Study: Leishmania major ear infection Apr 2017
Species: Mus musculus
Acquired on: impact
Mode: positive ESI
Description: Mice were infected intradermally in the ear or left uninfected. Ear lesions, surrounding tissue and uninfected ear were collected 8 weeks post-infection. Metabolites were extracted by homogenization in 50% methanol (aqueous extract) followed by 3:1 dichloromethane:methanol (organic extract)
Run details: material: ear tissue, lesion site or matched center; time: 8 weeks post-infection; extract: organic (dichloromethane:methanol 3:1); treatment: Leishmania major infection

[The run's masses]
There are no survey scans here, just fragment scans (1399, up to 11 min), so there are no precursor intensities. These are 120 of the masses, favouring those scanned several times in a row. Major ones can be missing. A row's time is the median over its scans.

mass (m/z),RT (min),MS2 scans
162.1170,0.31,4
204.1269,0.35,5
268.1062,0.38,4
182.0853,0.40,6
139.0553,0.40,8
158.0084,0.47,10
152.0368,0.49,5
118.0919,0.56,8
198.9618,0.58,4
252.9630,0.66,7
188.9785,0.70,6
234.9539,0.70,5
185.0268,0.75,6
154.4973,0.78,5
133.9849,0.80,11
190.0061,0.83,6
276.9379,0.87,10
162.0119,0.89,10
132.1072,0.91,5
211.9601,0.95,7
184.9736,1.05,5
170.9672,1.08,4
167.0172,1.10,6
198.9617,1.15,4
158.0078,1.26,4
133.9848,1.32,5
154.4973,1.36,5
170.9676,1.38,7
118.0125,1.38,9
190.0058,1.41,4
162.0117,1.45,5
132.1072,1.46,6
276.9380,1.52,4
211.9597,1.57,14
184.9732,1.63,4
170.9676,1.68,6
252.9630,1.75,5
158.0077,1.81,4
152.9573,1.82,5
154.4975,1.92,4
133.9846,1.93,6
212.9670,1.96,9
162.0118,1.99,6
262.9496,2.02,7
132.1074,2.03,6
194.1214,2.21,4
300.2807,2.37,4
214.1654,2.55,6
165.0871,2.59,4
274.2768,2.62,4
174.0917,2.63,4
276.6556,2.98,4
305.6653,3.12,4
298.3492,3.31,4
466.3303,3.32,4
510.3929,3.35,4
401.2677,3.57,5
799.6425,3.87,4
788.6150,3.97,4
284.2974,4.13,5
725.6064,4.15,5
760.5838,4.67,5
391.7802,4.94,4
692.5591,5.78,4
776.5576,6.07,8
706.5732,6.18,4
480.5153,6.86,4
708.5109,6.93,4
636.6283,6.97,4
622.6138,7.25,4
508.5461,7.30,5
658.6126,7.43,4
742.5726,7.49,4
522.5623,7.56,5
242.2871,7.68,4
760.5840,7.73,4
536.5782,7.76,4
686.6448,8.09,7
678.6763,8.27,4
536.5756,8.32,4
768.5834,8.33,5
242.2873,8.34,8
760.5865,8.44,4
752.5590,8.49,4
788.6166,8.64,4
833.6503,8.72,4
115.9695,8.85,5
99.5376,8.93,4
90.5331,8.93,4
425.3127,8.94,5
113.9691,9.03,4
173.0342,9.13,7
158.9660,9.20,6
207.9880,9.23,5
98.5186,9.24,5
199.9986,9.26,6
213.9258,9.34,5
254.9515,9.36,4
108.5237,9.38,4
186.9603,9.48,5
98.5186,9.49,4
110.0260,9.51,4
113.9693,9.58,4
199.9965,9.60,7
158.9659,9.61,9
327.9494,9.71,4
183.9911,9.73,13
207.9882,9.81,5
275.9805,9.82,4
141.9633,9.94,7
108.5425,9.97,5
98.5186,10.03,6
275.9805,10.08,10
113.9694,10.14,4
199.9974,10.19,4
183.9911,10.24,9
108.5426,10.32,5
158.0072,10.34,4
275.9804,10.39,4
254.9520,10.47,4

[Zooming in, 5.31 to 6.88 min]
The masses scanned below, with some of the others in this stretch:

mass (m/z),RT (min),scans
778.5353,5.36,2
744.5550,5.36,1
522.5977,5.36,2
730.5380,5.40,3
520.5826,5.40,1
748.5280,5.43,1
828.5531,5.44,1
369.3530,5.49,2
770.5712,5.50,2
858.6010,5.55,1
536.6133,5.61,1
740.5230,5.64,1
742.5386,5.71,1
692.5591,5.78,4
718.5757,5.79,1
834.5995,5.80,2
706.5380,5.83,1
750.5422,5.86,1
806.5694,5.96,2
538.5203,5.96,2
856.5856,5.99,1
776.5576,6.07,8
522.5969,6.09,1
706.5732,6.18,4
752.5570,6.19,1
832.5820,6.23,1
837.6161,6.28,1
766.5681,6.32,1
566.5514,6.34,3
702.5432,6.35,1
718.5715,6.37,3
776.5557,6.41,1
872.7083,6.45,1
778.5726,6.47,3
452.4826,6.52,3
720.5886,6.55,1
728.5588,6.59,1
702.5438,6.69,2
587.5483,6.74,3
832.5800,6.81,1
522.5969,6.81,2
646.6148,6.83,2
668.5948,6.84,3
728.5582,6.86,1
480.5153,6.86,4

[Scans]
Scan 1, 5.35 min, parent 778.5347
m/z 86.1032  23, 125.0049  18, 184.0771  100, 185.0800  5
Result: Composition C42H78NNaO8P+; not identified further. Estimated probability 0.94. Class: Glycerophospholipids. Another ion of the same compound would help confirm this.
Assigned peaks:
m/z 184.0771 C12H10NO+

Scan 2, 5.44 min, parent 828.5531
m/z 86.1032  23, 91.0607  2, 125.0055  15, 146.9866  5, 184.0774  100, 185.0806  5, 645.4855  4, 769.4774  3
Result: Likely formula C48H78NO8P ([M+H]+, ion C48H79NO8P+). Estimated probability 0.96. Class: Glycerophospholipids.
Assigned peaks:
m/z 184.0774 C12H10NO+

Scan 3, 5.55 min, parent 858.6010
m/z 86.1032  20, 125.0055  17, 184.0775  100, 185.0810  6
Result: Likely formula C50H84NO8P ([M+H]+, ion C50H85NO8P+). Estimated probability 0.73.
Assigned peaks:
m/z 184.0775 C12H10NO+

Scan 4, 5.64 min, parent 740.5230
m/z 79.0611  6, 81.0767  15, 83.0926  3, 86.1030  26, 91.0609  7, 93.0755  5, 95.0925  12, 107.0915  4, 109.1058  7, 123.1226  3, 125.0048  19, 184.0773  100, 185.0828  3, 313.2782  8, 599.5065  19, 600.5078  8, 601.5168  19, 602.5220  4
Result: Composition C41H75NO8P+; not identified further. Estimated probability 1.00. Class: Glycerophospholipids.
Assigned peaks:
m/z 184.0773 C12H10NO+
m/z 599.5065 C39H67O4+ (C2H8NO4P lost)

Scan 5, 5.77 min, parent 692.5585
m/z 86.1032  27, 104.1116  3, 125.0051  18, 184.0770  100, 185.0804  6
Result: [M+H]+ of PC O-30:0, C38H78NO7P. Estimated probability 0.98.
Assigned peaks:
m/z 184.0770 C12H10NO+

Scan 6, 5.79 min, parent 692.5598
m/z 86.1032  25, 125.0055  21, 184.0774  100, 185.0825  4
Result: [M+H]+ of PC O-30:0, C38H78NO7P. Estimated probability 0.98.
Assigned peaks:
m/z 184.0774 C12H10NO+

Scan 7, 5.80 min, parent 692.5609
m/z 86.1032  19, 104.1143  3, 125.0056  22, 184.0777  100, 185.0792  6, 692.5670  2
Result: [M+H]+ of PC O-30:0, C38H78NO7P. Estimated probability 0.98.
Assigned peaks:
m/z 184.0777 C12H10NO+
m/z 692.5670 precursor

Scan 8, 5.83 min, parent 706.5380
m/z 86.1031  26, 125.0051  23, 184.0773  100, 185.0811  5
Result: Likely formula C38H76NO8P ([M+H]+, ion C38H77NO8P+). Estimated probability 0.97. Class: Glycerophospholipids.
Assigned peaks:
m/z 184.0773 C12H10NO+

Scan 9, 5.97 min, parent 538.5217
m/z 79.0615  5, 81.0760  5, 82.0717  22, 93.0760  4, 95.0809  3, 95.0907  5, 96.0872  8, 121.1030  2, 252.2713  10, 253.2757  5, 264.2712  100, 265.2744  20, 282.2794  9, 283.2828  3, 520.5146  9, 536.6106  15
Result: ceramide; Cer 18:1;O2/16:0; C34H67NO3; [M+H]+.
Assigned peaks:
m/z 252.2713 C17H34N+
m/z 264.2712 C18H34N+
m/z 282.2794 C18H36NO+
m/z 520.5146 C34H66NO2+ (H2O lost)

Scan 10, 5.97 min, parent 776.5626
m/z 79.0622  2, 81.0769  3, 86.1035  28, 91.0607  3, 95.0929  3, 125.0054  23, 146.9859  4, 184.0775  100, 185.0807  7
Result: Best ion formula, uncertain: C45H79NO7P+.
Assigned peaks:
m/z 184.0775 C12H10NO+

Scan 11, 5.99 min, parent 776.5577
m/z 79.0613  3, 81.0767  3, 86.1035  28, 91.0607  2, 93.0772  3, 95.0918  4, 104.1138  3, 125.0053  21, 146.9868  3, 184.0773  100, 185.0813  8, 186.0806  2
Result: Best ion formula, uncertain: C45H79NO7P+.
Assigned peaks:
m/z 184.0773 C12H10NO+

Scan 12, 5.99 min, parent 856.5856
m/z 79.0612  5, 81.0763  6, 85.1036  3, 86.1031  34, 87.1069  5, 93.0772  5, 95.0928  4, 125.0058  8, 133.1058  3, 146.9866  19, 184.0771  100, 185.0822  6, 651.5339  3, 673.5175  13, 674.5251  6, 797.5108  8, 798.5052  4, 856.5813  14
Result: Likely formula C50H82NO8P ([M+H]+, ion C50H83NO8P+). Estimated probability 0.90. Class: Glycerophospholipids.
Assigned peaks:
m/z 184.0771 C12H10NO+
m/z 674.5251 C41H73NO4P+ (C9H10O4 lost)
m/z 797.5108 C47H74O8P+ (C3H9N lost)
m/z 798.5052 C46H73NO8P+ (C4H10 lost)
m/z 856.5813 precursor

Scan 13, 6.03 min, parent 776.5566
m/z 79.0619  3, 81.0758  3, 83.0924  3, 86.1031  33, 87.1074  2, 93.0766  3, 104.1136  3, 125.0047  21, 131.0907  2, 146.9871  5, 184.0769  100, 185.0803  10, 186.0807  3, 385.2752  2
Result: Best ion formula, uncertain: C45H79NO7P+.
Assigned peaks:
m/z 184.0769 C12H10NO+

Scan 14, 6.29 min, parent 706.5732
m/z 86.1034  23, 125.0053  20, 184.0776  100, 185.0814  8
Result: Likely formula C39H80NO7P ([M+H]+, ion C39H81NO7P+). Estimated probability 0.91.
Assigned peaks:
m/z 184.0776 C12H10NO+

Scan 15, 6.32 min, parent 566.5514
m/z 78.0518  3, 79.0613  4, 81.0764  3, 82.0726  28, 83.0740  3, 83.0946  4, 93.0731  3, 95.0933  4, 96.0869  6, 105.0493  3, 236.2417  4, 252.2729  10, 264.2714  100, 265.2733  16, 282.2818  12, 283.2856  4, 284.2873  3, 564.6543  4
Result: ceramide; Cer 18:1;O2/18:0; C36H71NO3; [M+H]+. Double-bond positions are not determined.
Assigned peaks:
m/z 264.2714 C18H34N+
m/z 282.2818 C18H36NO+

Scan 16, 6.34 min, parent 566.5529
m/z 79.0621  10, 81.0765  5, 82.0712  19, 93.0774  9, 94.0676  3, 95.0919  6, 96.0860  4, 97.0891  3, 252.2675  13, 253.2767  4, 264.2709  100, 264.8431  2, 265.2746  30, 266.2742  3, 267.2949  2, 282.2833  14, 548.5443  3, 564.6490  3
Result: Cer 18:1;O2/18:0, C36H71NO3, [M+H]+; ceramide by its class-specific fragments.
Assigned peaks:
m/z 264.2709 C18H34N+

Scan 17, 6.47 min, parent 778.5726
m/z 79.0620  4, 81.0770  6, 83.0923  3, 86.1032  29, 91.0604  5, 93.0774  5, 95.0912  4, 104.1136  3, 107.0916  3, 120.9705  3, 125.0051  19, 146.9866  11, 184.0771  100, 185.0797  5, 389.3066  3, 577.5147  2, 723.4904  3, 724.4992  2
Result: Best ion formula, uncertain: C45H81NO7P+.
Assigned peaks:
m/z 184.0771 C12H10NO+

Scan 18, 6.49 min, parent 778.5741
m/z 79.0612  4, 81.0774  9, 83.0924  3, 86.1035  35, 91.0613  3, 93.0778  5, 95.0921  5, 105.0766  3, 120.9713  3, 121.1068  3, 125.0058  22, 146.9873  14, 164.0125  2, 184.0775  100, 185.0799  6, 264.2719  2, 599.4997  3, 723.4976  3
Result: Best ion formula, uncertain: C45H81NO7P+. Estimated probability 0.75. Class: Glycerophospholipids.
Assigned peaks:
m/z 184.0775 C12H10NO+

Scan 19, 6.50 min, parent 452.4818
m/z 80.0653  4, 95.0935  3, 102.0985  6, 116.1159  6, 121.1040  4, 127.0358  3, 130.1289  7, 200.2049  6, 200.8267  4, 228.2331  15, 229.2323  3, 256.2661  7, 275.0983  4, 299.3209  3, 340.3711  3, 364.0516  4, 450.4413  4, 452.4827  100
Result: Best ion formula, uncertain: C30H62NO+.

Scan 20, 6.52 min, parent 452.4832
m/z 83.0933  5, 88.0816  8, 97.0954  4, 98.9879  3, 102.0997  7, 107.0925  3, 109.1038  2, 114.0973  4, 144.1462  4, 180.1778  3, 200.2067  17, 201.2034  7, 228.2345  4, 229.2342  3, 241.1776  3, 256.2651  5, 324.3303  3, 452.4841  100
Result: Best ion formula, uncertain: C30H62NO+.

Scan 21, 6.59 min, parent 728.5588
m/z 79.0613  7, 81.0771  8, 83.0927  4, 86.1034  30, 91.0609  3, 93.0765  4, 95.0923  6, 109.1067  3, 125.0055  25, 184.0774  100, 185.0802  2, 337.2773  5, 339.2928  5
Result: Likely formula C41H78NO7P ([M+H]+, ion C41H79NO7P+). Estimated probability 0.79.
Assigned peaks:
m/z 184.0774 C12H10NO+
m/z 337.2773 C21H37O3+
m/z 339.2928 C21H39O3+

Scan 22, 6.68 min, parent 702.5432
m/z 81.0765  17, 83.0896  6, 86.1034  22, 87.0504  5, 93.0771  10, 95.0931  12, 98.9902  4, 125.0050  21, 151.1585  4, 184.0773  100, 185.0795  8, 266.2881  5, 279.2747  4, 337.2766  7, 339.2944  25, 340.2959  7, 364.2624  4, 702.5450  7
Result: Likely formula C39H76NO7P ([M+H]+, ion C39H77NO7P+). Estimated probability 0.83. Class: Glycerophospholipids.
Assigned peaks:
m/z 184.0773 C12H10NO+
m/z 337.2766 C21H37O3+
m/z 702.5450 precursor

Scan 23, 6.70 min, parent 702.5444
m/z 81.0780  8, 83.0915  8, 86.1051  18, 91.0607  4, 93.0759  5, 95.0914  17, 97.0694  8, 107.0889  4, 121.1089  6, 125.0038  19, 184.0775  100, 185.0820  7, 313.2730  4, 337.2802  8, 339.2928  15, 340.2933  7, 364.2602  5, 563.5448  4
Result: Likely formula C39H76NO7P ([M+H]+, ion C39H77NO7P+). Estimated probability 0.75.
Assigned peaks:
m/z 184.0775 C12H10NO+
m/z 313.2730 C19H37O3+
m/z 339.2928 C21H39O3+
m/z 364.2602 C18H39NO4P+

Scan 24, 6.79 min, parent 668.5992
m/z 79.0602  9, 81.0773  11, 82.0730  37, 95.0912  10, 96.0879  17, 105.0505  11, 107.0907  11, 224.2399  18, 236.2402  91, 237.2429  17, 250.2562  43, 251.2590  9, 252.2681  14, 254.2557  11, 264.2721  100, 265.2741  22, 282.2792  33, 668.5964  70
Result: Probably Cer 42:3;O2, C42H79NO3, as [M+Na]+. Another ion of the same compound would help confirm this. Estimated probability 0.78.
Assigned peaks:
m/z 224.2399 C15H30N+
m/z 236.2402 C16H30N+
m/z 250.2562 C17H32N+
m/z 252.2681 C17H34N+
m/z 264.2721 C18H34N+
m/z 282.2792 C18H36NO+
m/z 668.5964 precursor

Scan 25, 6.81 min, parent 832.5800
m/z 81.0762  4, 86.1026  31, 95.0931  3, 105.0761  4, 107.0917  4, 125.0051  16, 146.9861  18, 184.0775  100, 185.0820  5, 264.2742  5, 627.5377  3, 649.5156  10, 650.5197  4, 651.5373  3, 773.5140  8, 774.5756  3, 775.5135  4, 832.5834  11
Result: Probably PC 40:7, C48H82NO8P, as [M+H]+. Estimated probability 0.75.
Assigned peaks:
m/z 146.9861 C4H4O4P+
m/z 184.0775 C12H10NO+
m/z 773.5140 C45H74O8P+ (C3H9N lost)
m/z 832.5834 precursor

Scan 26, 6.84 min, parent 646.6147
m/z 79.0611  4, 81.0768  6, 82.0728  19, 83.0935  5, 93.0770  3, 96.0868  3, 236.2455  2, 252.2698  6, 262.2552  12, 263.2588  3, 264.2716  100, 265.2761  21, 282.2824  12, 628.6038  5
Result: Elutes with scan 24, and together they fit one molecule, C42H79NO3, as [M+Na]+ there and [M+H]+ here. Lipid: Cer 18:1;O2/24:2 (C42H79NO3, [M+H]+).
Assigned peaks:
m/z 252.2698 C17H34N+
m/z 262.2552 C18H32N+
m/z 264.2716 C18H34N+
m/z 282.2824 C18H36NO+
m/z 628.6038 C42H78NO2+ (H2O lost)

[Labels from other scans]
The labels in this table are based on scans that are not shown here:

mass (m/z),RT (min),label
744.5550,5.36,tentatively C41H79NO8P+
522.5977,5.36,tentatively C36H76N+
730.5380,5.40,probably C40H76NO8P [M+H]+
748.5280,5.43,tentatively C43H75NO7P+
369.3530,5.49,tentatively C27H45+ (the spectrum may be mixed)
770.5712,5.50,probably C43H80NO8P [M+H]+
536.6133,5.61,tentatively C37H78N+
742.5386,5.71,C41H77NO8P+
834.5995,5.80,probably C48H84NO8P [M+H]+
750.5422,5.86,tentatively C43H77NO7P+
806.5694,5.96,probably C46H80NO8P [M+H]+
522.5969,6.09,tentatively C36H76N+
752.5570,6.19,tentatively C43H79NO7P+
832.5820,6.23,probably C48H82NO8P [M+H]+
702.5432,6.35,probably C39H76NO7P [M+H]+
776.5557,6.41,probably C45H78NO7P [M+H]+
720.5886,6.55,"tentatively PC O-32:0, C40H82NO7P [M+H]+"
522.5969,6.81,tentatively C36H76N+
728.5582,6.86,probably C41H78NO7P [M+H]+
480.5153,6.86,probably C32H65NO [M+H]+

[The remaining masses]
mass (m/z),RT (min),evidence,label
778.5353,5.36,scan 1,probably C42H78NNaO8P+
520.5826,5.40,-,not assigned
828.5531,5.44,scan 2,probably C48H78NO8P [M+H]+
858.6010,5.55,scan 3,probably C50H84NO8P [M+H]+
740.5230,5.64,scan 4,C41H75NO8P+
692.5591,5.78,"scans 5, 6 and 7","PC O-30:0, C38H78NO7P [M+H]+"
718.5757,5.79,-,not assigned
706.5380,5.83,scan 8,probably C38H76NO8P [M+H]+
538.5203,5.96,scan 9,"Cer 18:1;O2/16:0, C34H67NO3 [M+H]+"
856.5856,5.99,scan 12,probably C50H82NO8P [M+H]+
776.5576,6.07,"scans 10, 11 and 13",tentatively C45H79NO7P+
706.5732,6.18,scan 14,probably C39H80NO7P [M+H]+
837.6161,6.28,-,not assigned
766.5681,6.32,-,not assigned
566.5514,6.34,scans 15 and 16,"Cer 18:1;O2/18:0, C36H71NO3 [M+H]+"
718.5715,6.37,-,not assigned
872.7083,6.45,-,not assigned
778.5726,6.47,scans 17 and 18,tentatively C45H81NO7P+
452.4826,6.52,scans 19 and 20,tentatively C30H62NO+
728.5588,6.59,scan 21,probably C41H78NO7P [M+H]+
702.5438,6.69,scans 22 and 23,probably C39H76NO7P [M+H]+
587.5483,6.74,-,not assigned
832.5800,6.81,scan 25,"likely PC 40:7, C48H82NO8P [M+H]+"
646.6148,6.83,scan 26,"Cer 18:1;O2/24:2, C42H79NO3 [M+H]+"
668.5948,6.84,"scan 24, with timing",probably [M+Na]+ of the molecule that gives 646.6148 (Cer 18:1;O2/24:2)

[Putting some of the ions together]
- At 6.83 min, 2 masses probably come from one molecule, Cer 18:1;O2/24:2 (C42H79NO3): 646.6148 [M+H]+ and 668.5948 [M+Na]+.